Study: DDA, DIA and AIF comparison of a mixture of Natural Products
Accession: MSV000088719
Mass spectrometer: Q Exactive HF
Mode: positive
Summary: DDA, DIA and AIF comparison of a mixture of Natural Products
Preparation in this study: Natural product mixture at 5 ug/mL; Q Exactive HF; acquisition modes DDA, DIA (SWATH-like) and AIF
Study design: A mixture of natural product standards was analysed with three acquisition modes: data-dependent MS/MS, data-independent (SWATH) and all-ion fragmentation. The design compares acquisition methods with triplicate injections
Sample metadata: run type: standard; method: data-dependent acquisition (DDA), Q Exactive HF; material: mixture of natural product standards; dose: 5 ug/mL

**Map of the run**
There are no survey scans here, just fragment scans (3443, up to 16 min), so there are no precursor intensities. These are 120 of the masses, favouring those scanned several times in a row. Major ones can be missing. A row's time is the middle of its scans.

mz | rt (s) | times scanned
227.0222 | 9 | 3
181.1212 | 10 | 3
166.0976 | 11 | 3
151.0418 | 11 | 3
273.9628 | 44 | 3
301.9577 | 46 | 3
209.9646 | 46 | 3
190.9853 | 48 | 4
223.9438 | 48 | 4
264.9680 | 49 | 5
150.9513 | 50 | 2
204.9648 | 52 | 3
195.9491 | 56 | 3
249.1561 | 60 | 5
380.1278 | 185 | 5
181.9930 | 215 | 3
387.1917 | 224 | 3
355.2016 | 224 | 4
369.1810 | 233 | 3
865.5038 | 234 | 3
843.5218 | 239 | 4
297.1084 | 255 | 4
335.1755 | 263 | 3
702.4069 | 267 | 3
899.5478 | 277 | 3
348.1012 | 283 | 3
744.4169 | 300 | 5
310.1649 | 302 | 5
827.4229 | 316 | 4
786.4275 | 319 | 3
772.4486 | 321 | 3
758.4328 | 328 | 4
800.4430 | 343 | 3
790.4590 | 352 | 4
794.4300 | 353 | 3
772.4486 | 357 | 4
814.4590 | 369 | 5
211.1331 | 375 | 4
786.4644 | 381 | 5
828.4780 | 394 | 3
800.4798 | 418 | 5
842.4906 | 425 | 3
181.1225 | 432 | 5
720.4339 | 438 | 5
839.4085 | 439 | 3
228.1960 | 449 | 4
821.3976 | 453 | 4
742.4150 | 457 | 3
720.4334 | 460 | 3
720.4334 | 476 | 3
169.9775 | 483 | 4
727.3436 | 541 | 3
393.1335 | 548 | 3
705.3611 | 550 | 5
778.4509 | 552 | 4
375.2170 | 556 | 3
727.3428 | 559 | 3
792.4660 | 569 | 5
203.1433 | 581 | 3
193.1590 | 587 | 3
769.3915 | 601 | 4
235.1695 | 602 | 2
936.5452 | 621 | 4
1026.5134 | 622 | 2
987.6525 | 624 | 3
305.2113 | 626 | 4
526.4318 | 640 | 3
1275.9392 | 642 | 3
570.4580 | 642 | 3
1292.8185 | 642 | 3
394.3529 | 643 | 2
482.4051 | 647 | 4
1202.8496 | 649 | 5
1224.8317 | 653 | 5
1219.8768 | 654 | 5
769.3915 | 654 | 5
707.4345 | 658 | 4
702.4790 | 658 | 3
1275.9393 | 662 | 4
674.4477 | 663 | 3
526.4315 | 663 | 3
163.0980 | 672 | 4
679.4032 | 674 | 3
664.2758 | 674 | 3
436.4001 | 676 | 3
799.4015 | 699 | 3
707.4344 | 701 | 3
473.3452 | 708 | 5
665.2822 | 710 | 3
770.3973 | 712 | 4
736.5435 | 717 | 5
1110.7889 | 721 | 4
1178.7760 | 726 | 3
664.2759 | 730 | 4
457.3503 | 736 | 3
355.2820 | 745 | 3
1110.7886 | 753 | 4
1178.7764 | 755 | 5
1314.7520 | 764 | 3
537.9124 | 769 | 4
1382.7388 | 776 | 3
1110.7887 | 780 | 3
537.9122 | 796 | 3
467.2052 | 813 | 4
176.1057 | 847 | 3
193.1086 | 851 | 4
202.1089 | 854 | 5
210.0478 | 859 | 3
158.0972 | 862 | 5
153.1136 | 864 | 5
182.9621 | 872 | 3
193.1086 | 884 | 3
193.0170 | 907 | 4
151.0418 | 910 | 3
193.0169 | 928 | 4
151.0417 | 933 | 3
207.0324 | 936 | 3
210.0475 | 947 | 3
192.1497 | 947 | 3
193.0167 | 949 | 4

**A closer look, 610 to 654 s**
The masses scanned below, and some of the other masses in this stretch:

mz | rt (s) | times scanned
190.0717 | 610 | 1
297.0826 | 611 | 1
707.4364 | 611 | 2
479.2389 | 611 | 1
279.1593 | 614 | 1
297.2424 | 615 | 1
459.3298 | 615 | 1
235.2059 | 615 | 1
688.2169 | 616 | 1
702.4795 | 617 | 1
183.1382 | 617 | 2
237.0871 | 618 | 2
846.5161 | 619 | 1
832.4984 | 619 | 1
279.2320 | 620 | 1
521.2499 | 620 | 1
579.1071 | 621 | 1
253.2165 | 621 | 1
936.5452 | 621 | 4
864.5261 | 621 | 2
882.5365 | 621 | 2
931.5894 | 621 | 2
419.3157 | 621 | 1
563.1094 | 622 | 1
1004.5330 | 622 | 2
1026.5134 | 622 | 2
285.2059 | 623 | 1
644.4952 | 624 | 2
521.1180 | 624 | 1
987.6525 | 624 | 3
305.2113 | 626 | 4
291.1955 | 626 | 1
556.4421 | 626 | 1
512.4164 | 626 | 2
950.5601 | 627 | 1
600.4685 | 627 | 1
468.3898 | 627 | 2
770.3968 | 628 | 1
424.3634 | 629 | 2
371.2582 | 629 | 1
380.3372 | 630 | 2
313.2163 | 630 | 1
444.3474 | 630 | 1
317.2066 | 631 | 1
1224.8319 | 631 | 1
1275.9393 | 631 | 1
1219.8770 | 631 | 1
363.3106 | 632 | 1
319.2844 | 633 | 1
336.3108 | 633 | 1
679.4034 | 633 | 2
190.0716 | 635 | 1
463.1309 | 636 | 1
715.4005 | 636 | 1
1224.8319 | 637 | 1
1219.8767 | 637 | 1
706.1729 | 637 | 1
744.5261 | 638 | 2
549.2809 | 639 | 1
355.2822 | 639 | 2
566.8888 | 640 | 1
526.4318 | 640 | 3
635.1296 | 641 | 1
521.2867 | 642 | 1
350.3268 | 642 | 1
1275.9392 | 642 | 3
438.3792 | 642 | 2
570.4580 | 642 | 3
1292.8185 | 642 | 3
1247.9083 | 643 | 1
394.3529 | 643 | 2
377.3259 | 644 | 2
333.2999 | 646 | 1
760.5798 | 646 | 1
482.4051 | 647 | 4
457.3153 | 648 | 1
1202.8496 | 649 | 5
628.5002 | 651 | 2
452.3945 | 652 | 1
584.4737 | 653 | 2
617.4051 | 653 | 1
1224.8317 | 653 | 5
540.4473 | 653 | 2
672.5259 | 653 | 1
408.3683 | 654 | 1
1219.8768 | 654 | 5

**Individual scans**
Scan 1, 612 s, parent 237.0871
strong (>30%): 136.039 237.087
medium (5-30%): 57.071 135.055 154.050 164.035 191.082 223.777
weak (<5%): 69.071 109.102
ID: Composition C11H13N2O4+; not identified further. (p = 1.00).
Peaks: m/z 237.087 C11H13N2O4+ (precursor); m/z 191.082 C10H11N2O2+ loss of CH2O2; m/z 164.035 C8H6NO3+ loss of C3H7NO; m/z 154.050 C7H8NO3+ loss of C4H5NO; m/z 136.039 C7H6NO2+; m/z 135.055 C7H7N2O+; m/z 109.102 C8H13+; m/z 69.071 C5H9+; m/z 57.071 C4H9+

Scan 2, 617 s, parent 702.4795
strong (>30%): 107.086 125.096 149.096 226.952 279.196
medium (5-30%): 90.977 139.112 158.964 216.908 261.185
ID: C37H68NO11+; most likely C37H64O11 as [M+NH4]+. No structure assigned. (p = 0.96).
Peaks: m/z 279.196 C17H27O3+; m/z 261.185 C17H25O2+; m/z 149.096 C10H13O+; m/z 139.112 C9H15O+; m/z 125.096 C8H13O+; m/z 107.086 C8H11+
Chance of each structure for C37H64O11 [M+NH4]+: CCC1(C2OC(C3OC(O)(CO)C(C)CC3C)CC2C)CCC(C2(C)CCC3(CC(O)C(C)C(C(C)C(OC)C(C)C(=O)OC)O3)O2)O1 0.12; CCC1(C2OC(C3OC(CO)(OC)C(C)CC3C)CC2C)CCC(C2(C)CCC3(CC(O)C(C)C(C(C)C(OC)C(C)C(=O)O)O3)O2)O1 0.04; CCC1(C2CCC(CC)(C3OC(C4OC(O)(CO)C(C)CC4C)CC3C)O2)CCC2(CC(O)C(C)C(C(C)C(OC)C(C)C(=O)O)O2)O1 0.03; not listed 0.81

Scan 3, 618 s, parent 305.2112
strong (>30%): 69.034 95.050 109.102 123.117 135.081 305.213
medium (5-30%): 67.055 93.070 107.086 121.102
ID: C19H29O3+; most likely C19H28O3 as [M+H]+. No structure assigned. (p = 0.76).
Peaks: m/z 305.213 C19H29O3+ (precursor); m/z 135.081 C9H11O+; m/z 123.117 C9H15+; m/z 121.102 C9H13+; m/z 109.102 C8H13+; m/z 107.086 C8H11+; m/z 95.050 C6H7O+; m/z 93.070 C7H9+; m/z 69.034 C4H5O+; m/z 67.055 C5H7+

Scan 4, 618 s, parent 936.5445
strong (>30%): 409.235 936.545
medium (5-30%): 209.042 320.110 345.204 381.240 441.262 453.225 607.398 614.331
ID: Composition C51H79NNaO13+; not identified further. (p = 1.00).
Peaks: m/z 936.545 C51H79NNaO13+ (precursor); m/z 614.331 C32H49NNaO9+; m/z 607.398 C36H56NaO6+; m/z 453.225 C25H34NaO6+; m/z 441.262 C25H38NaO5+; m/z 409.235 C24H34NaO4+; m/z 381.240 C23H34NaO3+; m/z 345.204 C19H30NaO4+; m/z 320.110 C14H19NNaO6+; m/z 209.042 C8H10NaO5+

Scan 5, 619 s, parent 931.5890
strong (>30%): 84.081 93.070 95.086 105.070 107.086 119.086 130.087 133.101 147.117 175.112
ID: Likely Rapamycin, COC1CC2CCC(C)C(O)(O2)C(=O)C(=O)N2CCCCC2C(=O)OC(C(C)CC2CCC(O)C(OC)C2)CC(=O)C(C)C=C(C)C(O)C(OC)C(=O)C(C)CC(C)C=CC=CC=C1C (C51H79NO13, [M+NH4]+). (p = 0.78). Class: Peptidomimetics.
Peaks: m/z 175.112 C12H15O+; m/z 147.117 C11H15+; m/z 133.101 C10H13+; m/z 130.087 C6H12NO2+; m/z 119.086 C9H11+; m/z 107.086 C8H11+; m/z 105.070 C8H9+; m/z 95.086 C7H11+; m/z 93.070 C7H9+; m/z 84.081 C5H10N+ tetrahydropyridinium (piperidine type)
Chance of each structure for C51H79NO13 [M+NH4]+: Rapamycin, COC1CC2CCC(C)C(O)(O2)C(=O)C(=O)N2CCCCC2C(=O)OC(C(C)CC2CCC(O)C(OC)C2)CC(=O)C(C)C=C(C)C(O)C(OC)C(=O)C(C)CC(C)C=CC=CC=C1C 0.78; Seco Rapamycin, COC(CC1CCC(C)C(O)(C(=O)C(=O)N2CCCCC2C(=O)O)O1)C(C)=CC=CC=CC(C)CC(C)C(=O)C(OC)C(O)C(C)=CC(C)C(=O)C=CC(C)CC1CCC(O)C(OC)C1 0.04; not listed 0.18

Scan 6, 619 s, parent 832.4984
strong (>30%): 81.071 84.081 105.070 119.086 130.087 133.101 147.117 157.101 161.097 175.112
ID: By mass alone: 157.101 C12H13+, 147.117 C11H15+, 133.101 C10H13+, 130.087 C6H12NO2+, 119.086 C9H11+, 105.070 C8H9+, 84.081 C5H10N+.

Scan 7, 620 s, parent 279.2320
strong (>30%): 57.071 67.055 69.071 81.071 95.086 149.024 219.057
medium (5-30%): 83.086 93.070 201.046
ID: Composition C18H31O2+; not identified further. (p = 0.99).
Peaks: m/z 95.086 C7H11+; m/z 93.070 C7H9+; m/z 83.086 C6H11+; m/z 81.071 C6H9+; m/z 69.071 C5H9+; m/z 67.055 C5H7+; m/z 57.071 C4H9+

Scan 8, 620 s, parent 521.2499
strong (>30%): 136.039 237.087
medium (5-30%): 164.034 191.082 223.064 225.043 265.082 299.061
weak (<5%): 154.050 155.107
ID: Level 2: Antimycin A3 | C26H36N2O9 | [M+H]+ | CCCCC1C(=O)OC(C)C(NC(=O)c2cccc(NC=O)c2O)C(=O)OC(C)C1OC(=O)CC(C)C.
Peaks: m/z 265.082 C12H13N2O5+; m/z 237.087 C11H13N2O4+; m/z 191.082 C10H11N2O2+; m/z 164.034 C8H6NO3+ (*C(=O)c1cccc(NC=O)c1O); m/z 155.107 C9H15O2+; m/z 154.050 C7H8NO3+; m/z 136.039 C7H6NO2+ (*c1cccc(NC=O)c1O)

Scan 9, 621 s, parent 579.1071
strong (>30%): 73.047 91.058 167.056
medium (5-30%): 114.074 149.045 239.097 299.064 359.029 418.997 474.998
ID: Likely siloxane background ion. (p = 0.95)

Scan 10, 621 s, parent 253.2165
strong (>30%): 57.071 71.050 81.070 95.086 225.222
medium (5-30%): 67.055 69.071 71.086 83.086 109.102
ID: Composition C16H29O2+; not identified further. (p = 1.00). Class: Fatty Acyls.
Peaks: m/z 225.222 C15H29O+ loss of CO; m/z 109.102 C8H13+; m/z 95.086 C7H11+; m/z 83.086 C6H11+; m/z 81.070 C6H9+; m/z 71.086 C5H11+; m/z 71.050 C4H7O+; m/z 69.071 C5H9+; m/z 67.055 C5H7+; m/z 57.071 C4H9+

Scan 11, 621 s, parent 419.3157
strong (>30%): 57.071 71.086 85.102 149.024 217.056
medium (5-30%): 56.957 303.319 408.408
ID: C26H43O4+; most likely C26H42O4 as [M+H]+. No structure assigned. (p = 0.95).
Peaks: m/z 149.024 C8H5O3+; m/z 85.102 C6H13+; m/z 71.086 C5H11+; m/z 57.071 C4H9+

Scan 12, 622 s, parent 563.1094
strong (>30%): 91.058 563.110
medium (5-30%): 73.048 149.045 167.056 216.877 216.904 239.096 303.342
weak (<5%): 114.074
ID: Likely siloxane background ion. (p = 0.95)

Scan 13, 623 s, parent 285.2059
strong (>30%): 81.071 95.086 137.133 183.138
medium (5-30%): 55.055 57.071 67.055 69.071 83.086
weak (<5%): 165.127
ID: C16H29O4+; most likely C16H28O4 as [M+H]+. No structure assigned. (p = 0.96).
Peaks: m/z 183.138 C11H19O2+; m/z 165.127 C11H17O+; m/z 137.133 C10H17+; m/z 95.086 C7H11+; m/z 83.086 C6H11+; m/z 81.071 C6H9+; m/z 69.071 C5H9+; m/z 67.055 C5H7+; m/z 57.071 C4H9+; m/z 55.055 C4H7+

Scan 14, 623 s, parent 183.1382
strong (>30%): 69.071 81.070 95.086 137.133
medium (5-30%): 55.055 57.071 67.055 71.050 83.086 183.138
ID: Composition C11H19O2+; not identified further. (p = 1.00).
Peaks: m/z 183.138 C11H19O2+ (precursor); m/z 137.133 C10H17+ loss of CH2O2; m/z 95.086 C7H11+ loss of C4H8O2; m/z 83.086 C6H11+; m/z 81.070 C6H9+; m/z 71.050 C4H7O+; m/z 69.071 C5H9+; m/z 67.055 C5H7+; m/z 57.071 C4H9+; m/z 55.055 C4H7+

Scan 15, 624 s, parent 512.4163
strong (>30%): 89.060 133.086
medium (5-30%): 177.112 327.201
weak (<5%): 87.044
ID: C26H58NO8+; most likely C26H54O8 as [M+NH4]+. No structure assigned. (p = 0.96). Class: Organooxygen compounds.
Peaks: m/z 327.201 C14H31O8+; m/z 177.112 C8H17O4+; m/z 133.086 C6H13O3+; m/z 89.060 C4H9O2+

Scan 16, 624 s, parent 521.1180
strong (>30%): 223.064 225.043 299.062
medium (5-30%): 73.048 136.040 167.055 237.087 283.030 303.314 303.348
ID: Likely siloxane background ion. (p = 0.95)

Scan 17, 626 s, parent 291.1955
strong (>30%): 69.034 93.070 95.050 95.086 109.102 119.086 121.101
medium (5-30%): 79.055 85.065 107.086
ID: Composition C18H27O3+; not identified further. (p = 0.99).
Peaks: m/z 121.101 C9H13+; m/z 119.086 C9H11+; m/z 109.102 C8H13+; m/z 107.086 C8H11+; m/z 95.086 C7H11+; m/z 95.050 C6H7O+; m/z 93.070 C7H9+; m/z 85.065 C5H9O+; m/z 79.055 C6H7+; m/z 69.034 C4H5O+

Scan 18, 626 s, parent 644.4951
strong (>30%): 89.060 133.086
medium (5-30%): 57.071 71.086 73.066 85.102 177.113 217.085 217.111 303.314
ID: Tentatively CCCCCCCCCCCCOCCOCCOCCOCCOCCOCCOCCOCCOCCOCCO or a related isomer (C32H66O11, [M+NH4]+). (p = 0.51). Class: Organooxygen compounds.
Peaks: m/z 177.113 C8H17O4+; m/z 133.086 C6H13O3+; m/z 89.060 C4H9O2+; m/z 85.102 C6H13+; m/z 73.066 C4H9O+; m/z 71.086 C5H11+; m/z 57.071 C4H9+

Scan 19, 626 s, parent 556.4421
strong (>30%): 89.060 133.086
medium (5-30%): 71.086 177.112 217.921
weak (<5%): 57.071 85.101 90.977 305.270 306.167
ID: Tentatively Octaethylene glycol monododecyl ether, CCCCCCCCCCCCOCCOCCOCCOCCOCCOCCOCCOCCO or a related isomer (C28H58O9, [M+NH4]+). (p = 0.69).
Peaks: m/z 177.112 C8H17O4+; m/z 133.086 C6H13O3+; m/z 89.060 C4H9O2+; m/z 85.101 C6H13+; m/z 71.086 C5H11+; m/z 57.071 C4H9+

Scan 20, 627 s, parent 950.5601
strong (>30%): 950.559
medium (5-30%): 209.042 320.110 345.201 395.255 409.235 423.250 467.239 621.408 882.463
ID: C52H81NNaO13+; most likely C52H81NO13 as [M+Na]+. No structure assigned. (p = 0.94).
Peaks: m/z 950.559 C52H81NNaO13+ (precursor); m/z 467.239 C35H31O+; m/z 423.250 C25H36NaO4+; m/z 409.235 C24H34NaO4+; m/z 395.255 C24H36NaO3+; m/z 320.110 C14H19NNaO6+; m/z 209.042 C8H10NaO5+
Chance of each structure for C52H81NO13 [M+Na]+: COC1CC2CCC(C)C(O)(O2)C(=O)C(=O)N2CCCCC2C(=O)OC(C(C)CC2CCC(O)C(OC)C2)CC(=O)C(C)C=C(C)C(OC)C(OC)C(=O)C(C)CC(C)C=CC=CC=C1C 0.05; COC1CC2CCC(C)C(O)(O2)C(=O)C(=O)N2CCCCC2C(=O)OC(C(C)CC2CCC(O)C(OC)C2)CC(=O)C(C)=CC(C)C(O)C(OC)C(=O)C(C)CCC(C)C=CC=CC=C1C 0.04; Homorapamycin B, CCC1C=CC=CC=C(C)C(OC)CC2CCC(C)C(O)(O2)C(=O)C(=O)N2CCCCC2C(=O)OC(C(C)CC2CCC(O)C(OC)C2)CC(=O)C(C)C=C(C)C(O)C(OC)C(=O)C(C)C1 0.03; not listed 0.88

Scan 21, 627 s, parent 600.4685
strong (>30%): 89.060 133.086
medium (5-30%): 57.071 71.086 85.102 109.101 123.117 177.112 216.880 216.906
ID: Tentative: Polidocanol (C30H62O10, [M+NH4]+), CCCCCCCCCCCCOCCOCCOCCOCCOCCOCCOCCOCCOCCO, or a close isomer. The spectrum does not place double bonds or branches.
Peaks: m/z 177.112 C8H17O4+; m/z 133.086 C6H13O3+; m/z 89.060 C4H9O2+; m/z 85.102 C6H13+; m/z 71.086 C5H11+; m/z 57.071 C4H9+

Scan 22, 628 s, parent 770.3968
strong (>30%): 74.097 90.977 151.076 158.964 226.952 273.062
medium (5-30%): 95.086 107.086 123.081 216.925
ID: By mass alone: 151.076 C9H11O2+, 123.081 C8H11O+, 107.086 C8H11+, 95.086 C7H11+, 74.097 C4H12N+.

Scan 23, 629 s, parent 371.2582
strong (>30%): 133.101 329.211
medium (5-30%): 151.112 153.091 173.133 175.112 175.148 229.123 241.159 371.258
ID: Composition C24H35O3+; not identified further. (p = 0.95).
Peaks: m/z 371.258 C24H35O3+ (precursor); m/z 329.211 C21H29O3+ loss of C3H6; m/z 241.159 C17H21O+; m/z 229.123 C15H17O2+; m/z 175.148 C13H19+; m/z 175.112 C12H15O+; m/z 173.133 C13H17+; m/z 153.091 C9H13O2+; m/z 151.112 C10H15O+; m/z 133.101 C10H13+

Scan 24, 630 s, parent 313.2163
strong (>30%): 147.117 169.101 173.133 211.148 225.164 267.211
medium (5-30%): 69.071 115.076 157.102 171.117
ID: Composition C21H29O2+; not identified further. (p = 1.00). Class: Prenol lipids.
Peaks: m/z 267.211 C20H27+ loss of CH2O2; m/z 225.164 C17H21+ loss of C4H8O2; m/z 211.148 C16H19+; m/z 173.133 C13H17+; m/z 171.117 C13H15+; m/z 169.101 C13H13+; m/z 157.102 C12H13+; m/z 147.117 C11H15+; m/z 115.076 C6H11O2+; m/z 69.071 C5H9+

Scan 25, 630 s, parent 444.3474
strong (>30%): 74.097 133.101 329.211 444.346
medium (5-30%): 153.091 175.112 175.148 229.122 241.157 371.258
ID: C28H46NO3+; most likely C28H45NO3 as [M+H]+. No structure assigned. (p = 0.81).
Peaks: m/z 444.346 C28H46NO3+ (precursor); m/z 371.258 C24H35O3+ loss of C4H11N; m/z 329.211 C21H29O3+; m/z 229.122 C15H17O2+; m/z 175.148 C13H19+; m/z 175.112 C12H15O+; m/z 153.091 C9H13O2+; m/z 133.101 C10H13+; m/z 74.097 C4H12N+
Chance of each structure for C28H45NO3 [M+H]+: CC(C)CNC(=O)CCC(C)C1CCC2C3C(=O)CC4CC(=O)CCC4(C)C3CCC12C (in silico) 0.15; CC1CC2NC(=O)C=CC2(C)C2CCC3(C)C(C(C)CCC(=O)OC(C)(C)C)CCC3C12 0.03; not listed 0.82

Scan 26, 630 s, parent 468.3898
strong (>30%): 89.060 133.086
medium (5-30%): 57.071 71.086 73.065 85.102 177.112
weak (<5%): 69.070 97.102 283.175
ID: Tentatively Hexaethylene glycol monododecyl ether, CCCCCCCCCCCCOCCOCCOCCOCCOCCOCCO or a related isomer (C24H50O7, [M+NH4]+). (p = 0.57).
Peaks: m/z 283.175 C12H27O7+; m/z 85.102 C6H13+; m/z 73.065 C4H9O+; m/z 71.086 C5H11+; m/z 57.071 C4H9+

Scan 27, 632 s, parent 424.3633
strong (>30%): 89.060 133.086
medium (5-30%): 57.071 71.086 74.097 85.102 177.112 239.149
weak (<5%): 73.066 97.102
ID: Tentatively Laureth-5, CCCCCCCCCCCCOCCOCCOCCOCCOCCO or a related isomer (C22H46O6, [M+NH4]+). (p = 0.68).
Peaks: m/z 239.149 C10H23O6+; m/z 85.102 C6H13+; m/z 73.066 C4H9O+; m/z 71.086 C5H11+; m/z 57.071 C4H9+

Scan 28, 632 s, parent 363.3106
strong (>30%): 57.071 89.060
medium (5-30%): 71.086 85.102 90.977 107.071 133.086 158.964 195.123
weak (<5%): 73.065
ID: Tentatively 3,6,9,12-Tetraoxatetracosan-1-ol, CCCCCCCCCCCCOCCOCCOCCOCCO or a related isomer (C20H42O5, [M+H]+). (p = 0.60).
Peaks: m/z 195.123 C8H19O5+; m/z 107.071 C4H11O3+; m/z 85.102 C6H13+; m/z 71.086 C5H11+; m/z 57.071 C4H9+

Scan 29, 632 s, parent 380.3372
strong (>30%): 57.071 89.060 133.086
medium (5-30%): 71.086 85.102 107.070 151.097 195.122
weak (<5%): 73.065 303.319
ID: Elutes with scan 28, and together they fit one molecule, C20H42O5, as [M+H]+ there and [M+NH4]+ here. [M+NH4]+ of C20H42O5; probably 3,6,9,12-Tetraoxatetracosan-1-ol, CCCCCCCCCCCCOCCOCCOCCOCCO or a near isomer. (p = 0.81). Class: Organooxygen compounds.
Peaks: m/z 195.122 C8H19O5+; m/z 151.097 C6H15O4+; m/z 107.070 C4H11O3+; m/z 85.102 C6H13+; m/z 71.086 C5H11+; m/z 57.071 C4H9+

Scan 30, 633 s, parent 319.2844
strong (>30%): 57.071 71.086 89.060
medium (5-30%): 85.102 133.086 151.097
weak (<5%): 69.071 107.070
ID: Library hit: Triethylene Glycol Monododecyl Ether; C18H38O4; [M+H]+; CCCCCCCCCCCCOCCOCCOCCO. Chain isomers are possible.
Peaks: m/z 151.097 C6H15O4+; m/z 107.070 C4H11O3+; m/z 85.102 C6H13+; m/z 71.086 C5H11+; m/z 57.071 C4H9+

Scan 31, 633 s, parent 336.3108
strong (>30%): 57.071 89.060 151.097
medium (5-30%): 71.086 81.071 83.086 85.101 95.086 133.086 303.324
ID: Elutes with scan 30, and the two masses fit one molecule, C18H38O4, as [M+H]+ there and [M+NH4]+ here. [M+NH4]+ of C18H38O4; probably Triethylene Glycol Monododecyl Ether, CCCCCCCCCCCCOCCOCCOCCO or a near isomer. (p = 0.78).
Peaks: m/z 151.097 C6H15O4+; m/z 95.086 C7H11+; m/z 85.101 C6H13+; m/z 83.086 C6H11+; m/z 81.071 C6H9+; m/z 71.086 C5H11+; m/z 57.071 C4H9+

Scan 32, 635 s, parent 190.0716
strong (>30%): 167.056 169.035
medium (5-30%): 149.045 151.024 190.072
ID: Likely siloxane background ion. (p = 0.95)

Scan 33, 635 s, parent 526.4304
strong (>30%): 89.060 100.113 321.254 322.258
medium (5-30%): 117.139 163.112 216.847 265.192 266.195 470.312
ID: Tentative composition C27H60NO8+. This scan alone may not settle the call.

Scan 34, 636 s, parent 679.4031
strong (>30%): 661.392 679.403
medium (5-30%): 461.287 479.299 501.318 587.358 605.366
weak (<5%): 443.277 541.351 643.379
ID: Tentatively CCC1(C2OC(C3OC(O)(CO)C(C)CC3C)CC2C)CCC(C2(C)CCC3(CC(O)C(C)C(C(C)C(O)C(C)C(=O)O)O3)O2)O1 or a related isomer (C35H60O11, [M+Na]+). (p = 0.52). Class: Fatty Acyls.
Peaks: m/z 679.403 C35H60NaO11+ (precursor); m/z 661.392 C35H58NaO10+ loss of H2O; m/z 605.366 C32H54NaO9+ loss of C3H6O2; m/z 541.351 C31H50NaO6+; m/z 501.318 C28H46NaO6+; m/z 479.299 C25H44NaO7+; m/z 461.287 C25H42NaO6+; m/z 443.277 C25H40NaO5+
Chance of each structure for C35H60O11 [M+Na]+: CCC1(C2OC(C3OC(O)(CO)C(C)CC3C)CC2C)CCC(C2(C)CCC3(CC(O)C(C)C(C(C)C(O)C(C)C(=O)O)O3)O2)O1 0.34; CCC1(C2OC(C3OC(O)(CO)C(C)CC3C)CC2C)CCC(C2(C)CCC3(CC(O)C(C)C(C(C)C(O)CCC(=O)O)O3)O2)O1 0.04; CCC1(C2CCC(C)(C3OC(C4OC(O)(CO)C(C)CC4C)CC3C)O2)CCC2(CC(O)C(C)C(C(C)C(O)C(C)C(=O)O)O2)O1 (in silico) 0.04; Monensin B, COC(C(C)C(=O)O)C(C)C1OC2(CCC(C)(C3CCC(C)(C4OC(C5OC(O)(CO)C(C)CC5C)CC4C)O3)O2)CC(O)C1C 0.04; not listed 0.54

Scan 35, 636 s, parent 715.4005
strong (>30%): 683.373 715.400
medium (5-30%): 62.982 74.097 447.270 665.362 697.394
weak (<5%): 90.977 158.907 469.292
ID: Mass differences fit CH4O to 683.373. By mass alone: 74.097 C4H12N+.

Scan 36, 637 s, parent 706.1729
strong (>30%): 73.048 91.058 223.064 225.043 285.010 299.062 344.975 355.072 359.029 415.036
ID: Likely siloxane background ion. (p = 0.95)

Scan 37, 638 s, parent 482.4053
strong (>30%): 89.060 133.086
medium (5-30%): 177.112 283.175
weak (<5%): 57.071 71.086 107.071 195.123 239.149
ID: C25H56NO7+; most likely C25H52O7 as [M+NH4]+. No structure assigned. (p = 0.89).
Peaks: m/z 283.175 C12H27O7+
Chance of each structure for C25H52O7 [M+NH4]+: CCCCCCCCCCCCCOCCOCCOCCOCCOCCOCCO 0.27; CCCCCCCCCCCC(C)OCCOCCOCCOCCOCCOCCO (in silico) 0.08; not listed 0.65

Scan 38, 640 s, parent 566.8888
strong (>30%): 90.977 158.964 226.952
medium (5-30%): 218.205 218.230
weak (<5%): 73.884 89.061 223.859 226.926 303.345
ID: Likely salt cluster ion. (p = 0.80)

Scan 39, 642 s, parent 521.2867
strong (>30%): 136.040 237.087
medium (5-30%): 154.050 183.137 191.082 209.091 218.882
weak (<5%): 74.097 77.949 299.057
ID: Tentatively CCCCCCC1C(=O)OC(C)C(NC(=O)c2cccc(N)c2O)C(=O)OC(C)C1OC(=O)CC(C)C or a related isomer (C27H40N2O8, [M+H]+). (p = 0.52).
Peaks: m/z 237.087 C11H13N2O4+; m/z 191.082 C10H11N2O2+; m/z 154.050 C7H8NO3+; m/z 136.040 C7H6NO2+
Chance of each structure for C27H40N2O8 [M+H]+: CCCCCCC1C(=O)OC(C)C(NC(=O)c2cccc(N)c2O)C(=O)OC(C)C1OC(=O)CC(C)C 0.17; Deformylated antimycin A1a, CCCCCCC1C(=O)OC(C)C(NC(=O)c2cccc(N)c2O)C(=O)OC(C)C1OC(=O)C(C)CC 0.05; not listed 0.78

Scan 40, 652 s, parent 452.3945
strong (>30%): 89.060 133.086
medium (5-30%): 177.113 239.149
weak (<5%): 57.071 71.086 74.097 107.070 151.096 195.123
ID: [M+NH4]+ of C24H50O6; probably CCCCCCCCCCCCCCOCCOCCOCCOCCOCCO or a near isomer. (p = 0.75).
Peaks: m/z 239.149 C10H23O6+; m/z 151.096 C6H15O4+; m/z 57.071 C4H9+

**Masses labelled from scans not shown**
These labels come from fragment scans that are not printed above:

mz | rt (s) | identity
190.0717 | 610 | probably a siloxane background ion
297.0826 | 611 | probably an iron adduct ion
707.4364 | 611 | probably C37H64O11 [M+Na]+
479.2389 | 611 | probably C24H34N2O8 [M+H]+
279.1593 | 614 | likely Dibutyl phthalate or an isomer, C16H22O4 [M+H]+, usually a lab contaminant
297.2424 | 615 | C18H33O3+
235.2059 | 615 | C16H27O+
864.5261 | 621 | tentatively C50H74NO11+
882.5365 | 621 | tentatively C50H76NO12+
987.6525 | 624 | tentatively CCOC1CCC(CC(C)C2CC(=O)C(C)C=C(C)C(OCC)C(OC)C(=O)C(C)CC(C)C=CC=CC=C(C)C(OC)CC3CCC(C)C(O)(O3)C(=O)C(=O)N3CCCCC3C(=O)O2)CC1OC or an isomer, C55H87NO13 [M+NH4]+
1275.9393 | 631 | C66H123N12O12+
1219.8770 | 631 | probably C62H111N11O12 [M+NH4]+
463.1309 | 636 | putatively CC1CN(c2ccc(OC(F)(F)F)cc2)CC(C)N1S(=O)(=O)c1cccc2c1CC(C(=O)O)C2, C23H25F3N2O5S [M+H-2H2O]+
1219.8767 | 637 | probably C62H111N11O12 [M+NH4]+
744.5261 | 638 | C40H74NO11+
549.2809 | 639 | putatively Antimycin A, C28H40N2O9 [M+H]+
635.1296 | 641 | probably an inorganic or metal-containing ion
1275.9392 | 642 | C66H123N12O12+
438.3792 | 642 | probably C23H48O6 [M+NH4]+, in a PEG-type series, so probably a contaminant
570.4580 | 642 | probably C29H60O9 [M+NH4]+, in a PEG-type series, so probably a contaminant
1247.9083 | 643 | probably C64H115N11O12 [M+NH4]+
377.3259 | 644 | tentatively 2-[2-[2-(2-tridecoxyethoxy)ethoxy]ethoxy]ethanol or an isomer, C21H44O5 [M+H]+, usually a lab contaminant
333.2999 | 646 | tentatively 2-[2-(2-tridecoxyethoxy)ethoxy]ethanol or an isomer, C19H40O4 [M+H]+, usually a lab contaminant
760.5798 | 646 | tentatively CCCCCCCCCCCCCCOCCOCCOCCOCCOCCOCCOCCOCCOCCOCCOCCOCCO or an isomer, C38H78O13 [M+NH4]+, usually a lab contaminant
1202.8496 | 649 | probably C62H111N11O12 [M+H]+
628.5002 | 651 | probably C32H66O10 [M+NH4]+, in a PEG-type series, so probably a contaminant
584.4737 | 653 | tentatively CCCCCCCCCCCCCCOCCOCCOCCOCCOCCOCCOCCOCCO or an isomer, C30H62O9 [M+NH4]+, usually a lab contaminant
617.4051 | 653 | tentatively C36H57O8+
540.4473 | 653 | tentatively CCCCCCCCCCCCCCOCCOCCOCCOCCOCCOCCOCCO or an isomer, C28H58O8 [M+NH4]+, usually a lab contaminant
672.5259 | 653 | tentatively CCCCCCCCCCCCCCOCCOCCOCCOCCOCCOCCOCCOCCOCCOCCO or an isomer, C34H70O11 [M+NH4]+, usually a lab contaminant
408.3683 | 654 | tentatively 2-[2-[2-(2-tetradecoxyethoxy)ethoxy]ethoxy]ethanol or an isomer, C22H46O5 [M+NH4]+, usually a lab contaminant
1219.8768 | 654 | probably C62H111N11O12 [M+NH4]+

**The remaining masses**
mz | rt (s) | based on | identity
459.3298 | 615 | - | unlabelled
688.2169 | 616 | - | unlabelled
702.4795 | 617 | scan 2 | probably C37H64O11 [M+NH4]+
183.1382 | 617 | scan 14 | C11H19O2+
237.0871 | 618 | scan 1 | C11H13N2O4+
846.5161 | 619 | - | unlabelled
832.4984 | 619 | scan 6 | unlabelled
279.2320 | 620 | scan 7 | C18H31O2+
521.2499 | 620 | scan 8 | putatively Antimycin A3, C26H36N2O9 [M+H]+
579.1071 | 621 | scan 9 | probably a siloxane background ion
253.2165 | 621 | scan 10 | C16H29O2+
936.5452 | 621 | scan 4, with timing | probably [M+Na]+ of the molecule that gives 931.5894 (likely Rapamycin)
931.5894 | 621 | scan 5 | likely Rapamycin, C51H79NO13 [M+NH4]+
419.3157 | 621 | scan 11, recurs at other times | probably C26H42O4 [M+H]+ (perhaps background, or a peak's tail)
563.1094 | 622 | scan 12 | probably a siloxane background ion
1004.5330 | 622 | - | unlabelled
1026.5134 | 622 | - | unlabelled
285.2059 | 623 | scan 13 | probably C16H28O4 [M+H]+
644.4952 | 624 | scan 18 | tentatively CCCCCCCCCCCCOCCOCCOCCOCCOCCOCCOCCOCCOCCOCCO or an isomer, C32H66O11 [M+NH4]+, usually a lab contaminant
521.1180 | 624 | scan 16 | probably a siloxane background ion
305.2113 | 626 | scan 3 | probably C19H28O3 [M+H]+
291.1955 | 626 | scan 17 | C18H27O3+
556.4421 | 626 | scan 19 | tentatively Octaethylene glycol monododecyl ether or an isomer, C28H58O9 [M+NH4]+, usually a lab contaminant
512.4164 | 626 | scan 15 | probably C26H54O8 [M+NH4]+, in a PEG-type series, so probably a contaminant
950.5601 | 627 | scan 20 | probably C52H81NO13 [M+Na]+
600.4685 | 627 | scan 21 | tentatively Polidocanol or an isomer, C30H62O10 [M+NH4]+, usually a lab contaminant
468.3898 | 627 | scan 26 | tentatively Hexaethylene glycol monododecyl ether or an isomer, C24H50O7 [M+NH4]+, usually a lab contaminant
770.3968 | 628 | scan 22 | unlabelled
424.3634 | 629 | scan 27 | tentatively Laureth-5 or an isomer, C22H46O6 [M+NH4]+, usually a lab contaminant
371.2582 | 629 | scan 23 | C24H35O3+
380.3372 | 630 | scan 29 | likely 3,6,9,12-Tetraoxatetracosan-1-ol or an isomer, C20H42O5 [M+NH4]+, usually a lab contaminant
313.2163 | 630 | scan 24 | C21H29O2+
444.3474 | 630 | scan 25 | probably C28H45NO3 [M+H]+
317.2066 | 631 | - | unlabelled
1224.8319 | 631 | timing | probably [M+Na]+ of the molecule that gives 1219.8770 (C62H111N11O12)
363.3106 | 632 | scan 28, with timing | probably [M+H]+ of the molecule that gives 380.3372 (likely 3,6,9,12-Tetraoxatetracosan-1-ol or an isomer), usually a lab contaminant
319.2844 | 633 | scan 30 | putatively Triethylene Glycol Monododecyl Ether or an isomer, C18H38O4 [M+H]+, usually a lab contaminant
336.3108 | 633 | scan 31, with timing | probably [M+NH4]+ of the molecule that gives 319.2844 (putatively Triethylene Glycol Monododecyl Ether or an isomer), usually a lab contaminant
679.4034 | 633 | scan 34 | tentatively CCC1(C2OC(C3OC(O)(CO)C(C)CC3C)CC2C)CCC(C2(C)CCC3(CC(O)C(C)C(C(C)C(O)C(C)C(=O)O)O3)O2)O1 or an isomer, C35H60O11 [M+Na]+
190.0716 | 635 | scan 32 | probably a siloxane background ion
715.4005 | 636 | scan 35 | unlabelled
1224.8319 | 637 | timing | probably [M+Na]+ of the molecule that gives 1219.8767 (C62H111N11O12)
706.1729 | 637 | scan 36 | probably a siloxane background ion
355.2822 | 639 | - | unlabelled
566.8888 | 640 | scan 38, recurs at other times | probably a salt cluster ion (perhaps background, or a peak's tail)
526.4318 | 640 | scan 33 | tentatively C27H60NO8+, in a PEG-type series, so probably a contaminant
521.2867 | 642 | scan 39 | tentatively CCCCCCC1C(=O)OC(C)C(NC(=O)c2cccc(N)c2O)C(=O)OC(C)C1OC(=O)CC(C)C or an isomer, C27H40N2O8 [M+H]+
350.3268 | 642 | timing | probably [M+NH4]+ of the molecule that gives 333.2999 (tentatively 2-[2-(2-tridecoxyethoxy)ethoxy]ethanol or an isomer), usually a lab contaminant
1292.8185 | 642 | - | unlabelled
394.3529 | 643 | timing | probably [M+NH4]+ of the molecule that gives 377.3259 (C21H44O5), usually a lab contaminant
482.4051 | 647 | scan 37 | probably C25H52O7 [M+NH4]+, in a PEG-type series, so probably a contaminant
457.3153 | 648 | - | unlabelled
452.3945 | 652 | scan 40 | likely CCCCCCCCCCCCCCOCCOCCOCCOCCOCCO or an isomer, C24H50O6 [M+NH4]+, usually a lab contaminant
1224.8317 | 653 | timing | probably [M+Na]+ of the molecule that gives 1202.8496 (C62H111N11O12)

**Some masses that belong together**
- At 621 s, 2 masses probably come from one molecule, likely Rapamycin (C51H79NO13): 931.5894 [M+NH4]+ and 936.5452 [M+Na]+.
- At 630 s, 2 masses probably come from one molecule, likely 3,6,9,12-Tetraoxatetracosan-1-ol or an isomer (C20H42O5), usually a lab contaminant: 380.3372 [M+NH4]+ and 363.3106 [M+H]+.
- At 631 s, 2 masses probably come from one molecule, C62H111N11O12: 1219.8770 [M+NH4]+ and 1224.8319 [M+Na]+.
- At 633 s, 2 masses probably come from one molecule, putatively Triethylene Glycol Monododecyl Ether or an isomer (C18H38O4), usually a lab contaminant: 319.2844 [M+H]+ and 336.3108 [M+NH4]+.
- At 637 s, 2 masses probably come from one molecule, C62H111N11O12: 1219.8767 [M+NH4]+ and 1224.8319 [M+Na]+.
- At 644 s, 2 masses probably come from one molecule, tentatively 2-[2-[2-(2-tridecoxyethoxy)ethoxy]ethoxy]ethanol or an isomer (C21H44O5), usually a lab contaminant: 377.3259 [M+H]+ and 394.3529 [M+NH4]+.
- At 646 s, 2 masses probably come from one molecule, tentatively 2-[2-(2-tridecoxyethoxy)ethoxy]ethanol or an isomer (C19H40O4), usually a lab contaminant: 333.2999 [M+H]+ and 350.3268 [M+NH4]+.
- At 649 s, 2 masses probably come from one molecule, C62H111N11O12: 1202.8496 [M+H]+ and 1224.8317 [M+Na]+.